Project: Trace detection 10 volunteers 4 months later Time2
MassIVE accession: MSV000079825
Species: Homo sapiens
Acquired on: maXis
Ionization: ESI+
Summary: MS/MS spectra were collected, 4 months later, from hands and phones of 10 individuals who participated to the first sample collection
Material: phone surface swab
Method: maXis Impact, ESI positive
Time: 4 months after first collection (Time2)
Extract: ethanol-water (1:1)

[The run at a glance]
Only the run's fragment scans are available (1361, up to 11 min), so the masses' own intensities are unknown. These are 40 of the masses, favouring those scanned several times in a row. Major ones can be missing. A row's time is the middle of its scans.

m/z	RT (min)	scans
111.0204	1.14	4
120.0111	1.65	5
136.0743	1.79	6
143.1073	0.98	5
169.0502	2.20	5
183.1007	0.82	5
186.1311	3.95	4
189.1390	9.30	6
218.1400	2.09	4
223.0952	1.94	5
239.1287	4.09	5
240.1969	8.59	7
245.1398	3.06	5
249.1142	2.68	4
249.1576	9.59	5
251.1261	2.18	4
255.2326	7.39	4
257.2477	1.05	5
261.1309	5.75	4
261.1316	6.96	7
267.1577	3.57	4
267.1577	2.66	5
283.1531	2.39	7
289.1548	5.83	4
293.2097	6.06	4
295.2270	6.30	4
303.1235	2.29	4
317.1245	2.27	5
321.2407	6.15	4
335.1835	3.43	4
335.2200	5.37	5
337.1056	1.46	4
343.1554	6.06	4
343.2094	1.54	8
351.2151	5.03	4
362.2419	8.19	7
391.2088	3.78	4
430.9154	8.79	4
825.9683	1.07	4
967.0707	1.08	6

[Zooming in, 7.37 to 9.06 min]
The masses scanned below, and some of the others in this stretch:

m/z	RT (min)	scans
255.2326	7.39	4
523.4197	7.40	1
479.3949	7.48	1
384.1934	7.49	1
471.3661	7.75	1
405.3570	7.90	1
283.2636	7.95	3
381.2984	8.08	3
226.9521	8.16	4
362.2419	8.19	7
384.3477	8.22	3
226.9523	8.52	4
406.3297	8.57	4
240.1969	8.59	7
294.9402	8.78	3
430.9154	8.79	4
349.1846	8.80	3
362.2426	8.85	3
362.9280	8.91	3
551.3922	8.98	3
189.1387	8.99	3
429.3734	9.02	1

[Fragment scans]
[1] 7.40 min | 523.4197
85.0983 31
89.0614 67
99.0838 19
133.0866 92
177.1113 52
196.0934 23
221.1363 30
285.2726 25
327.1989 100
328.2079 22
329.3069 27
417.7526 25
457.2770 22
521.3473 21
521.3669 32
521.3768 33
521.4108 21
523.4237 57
Tentative composition C28H59O8+.

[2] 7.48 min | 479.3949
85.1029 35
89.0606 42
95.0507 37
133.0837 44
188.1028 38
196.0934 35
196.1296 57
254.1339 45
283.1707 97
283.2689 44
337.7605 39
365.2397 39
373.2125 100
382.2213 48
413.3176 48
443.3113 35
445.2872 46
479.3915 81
Tentative composition C26H55O7+. A better scan would help confirm this. Much of the strong signal is not assigned to this ion.

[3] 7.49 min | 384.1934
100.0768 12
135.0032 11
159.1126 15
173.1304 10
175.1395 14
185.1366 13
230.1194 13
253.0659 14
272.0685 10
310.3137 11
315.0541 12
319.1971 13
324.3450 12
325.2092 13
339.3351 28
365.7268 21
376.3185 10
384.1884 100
Tentative composition C24H27NNaO2+. Another ion of the same compound would help confirm this.

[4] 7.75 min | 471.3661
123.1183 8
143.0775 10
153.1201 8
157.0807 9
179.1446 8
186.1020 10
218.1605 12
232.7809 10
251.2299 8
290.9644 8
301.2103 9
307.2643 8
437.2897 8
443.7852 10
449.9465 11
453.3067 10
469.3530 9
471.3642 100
Tentative composition C27H51O6+. A better scan would help confirm this.

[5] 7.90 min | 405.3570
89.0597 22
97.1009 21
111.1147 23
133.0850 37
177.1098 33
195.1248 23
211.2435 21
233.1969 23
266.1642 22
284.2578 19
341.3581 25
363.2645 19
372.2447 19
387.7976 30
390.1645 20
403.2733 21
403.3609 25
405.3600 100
Tentative composition C23H49O5+. A better scan would help confirm this. Much of the strong signal is not assigned to this ion.

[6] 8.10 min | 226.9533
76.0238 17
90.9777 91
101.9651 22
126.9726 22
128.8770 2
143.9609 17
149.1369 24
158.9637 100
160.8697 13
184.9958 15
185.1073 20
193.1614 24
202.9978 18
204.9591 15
Reads as salt cluster ion. A better scan would help confirm this. Estimated probability 0.75.

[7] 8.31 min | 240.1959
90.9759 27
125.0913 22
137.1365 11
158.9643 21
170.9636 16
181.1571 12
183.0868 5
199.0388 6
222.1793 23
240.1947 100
Tentative composition C14H26NO2+. A better scan would help confirm this.

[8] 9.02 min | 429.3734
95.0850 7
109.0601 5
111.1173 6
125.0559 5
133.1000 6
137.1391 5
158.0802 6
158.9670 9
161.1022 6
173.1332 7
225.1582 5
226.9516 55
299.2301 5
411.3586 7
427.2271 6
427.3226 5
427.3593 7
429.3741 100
Tentative composition C29H49O2+.

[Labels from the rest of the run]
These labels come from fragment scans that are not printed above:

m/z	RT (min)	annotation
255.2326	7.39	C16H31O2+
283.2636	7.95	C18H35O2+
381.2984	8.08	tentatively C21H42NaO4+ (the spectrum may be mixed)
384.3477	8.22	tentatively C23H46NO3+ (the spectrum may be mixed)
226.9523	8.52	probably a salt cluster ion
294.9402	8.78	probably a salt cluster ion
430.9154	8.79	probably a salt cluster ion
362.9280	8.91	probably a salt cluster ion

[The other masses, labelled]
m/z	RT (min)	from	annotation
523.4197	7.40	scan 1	tentatively C28H59O8+
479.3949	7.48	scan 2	tentatively C26H55O7+ (the spectrum may be mixed)
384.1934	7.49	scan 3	tentatively C24H27NNaO2+
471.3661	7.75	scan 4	tentatively C27H51O6+
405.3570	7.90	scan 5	tentatively C23H49O5+ (the spectrum may be mixed)
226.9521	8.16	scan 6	probably a salt cluster ion
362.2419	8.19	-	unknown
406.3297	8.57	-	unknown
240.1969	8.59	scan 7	tentatively C14H26NO2+
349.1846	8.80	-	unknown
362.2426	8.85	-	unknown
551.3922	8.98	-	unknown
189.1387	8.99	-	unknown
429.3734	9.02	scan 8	tentatively C29H49O2+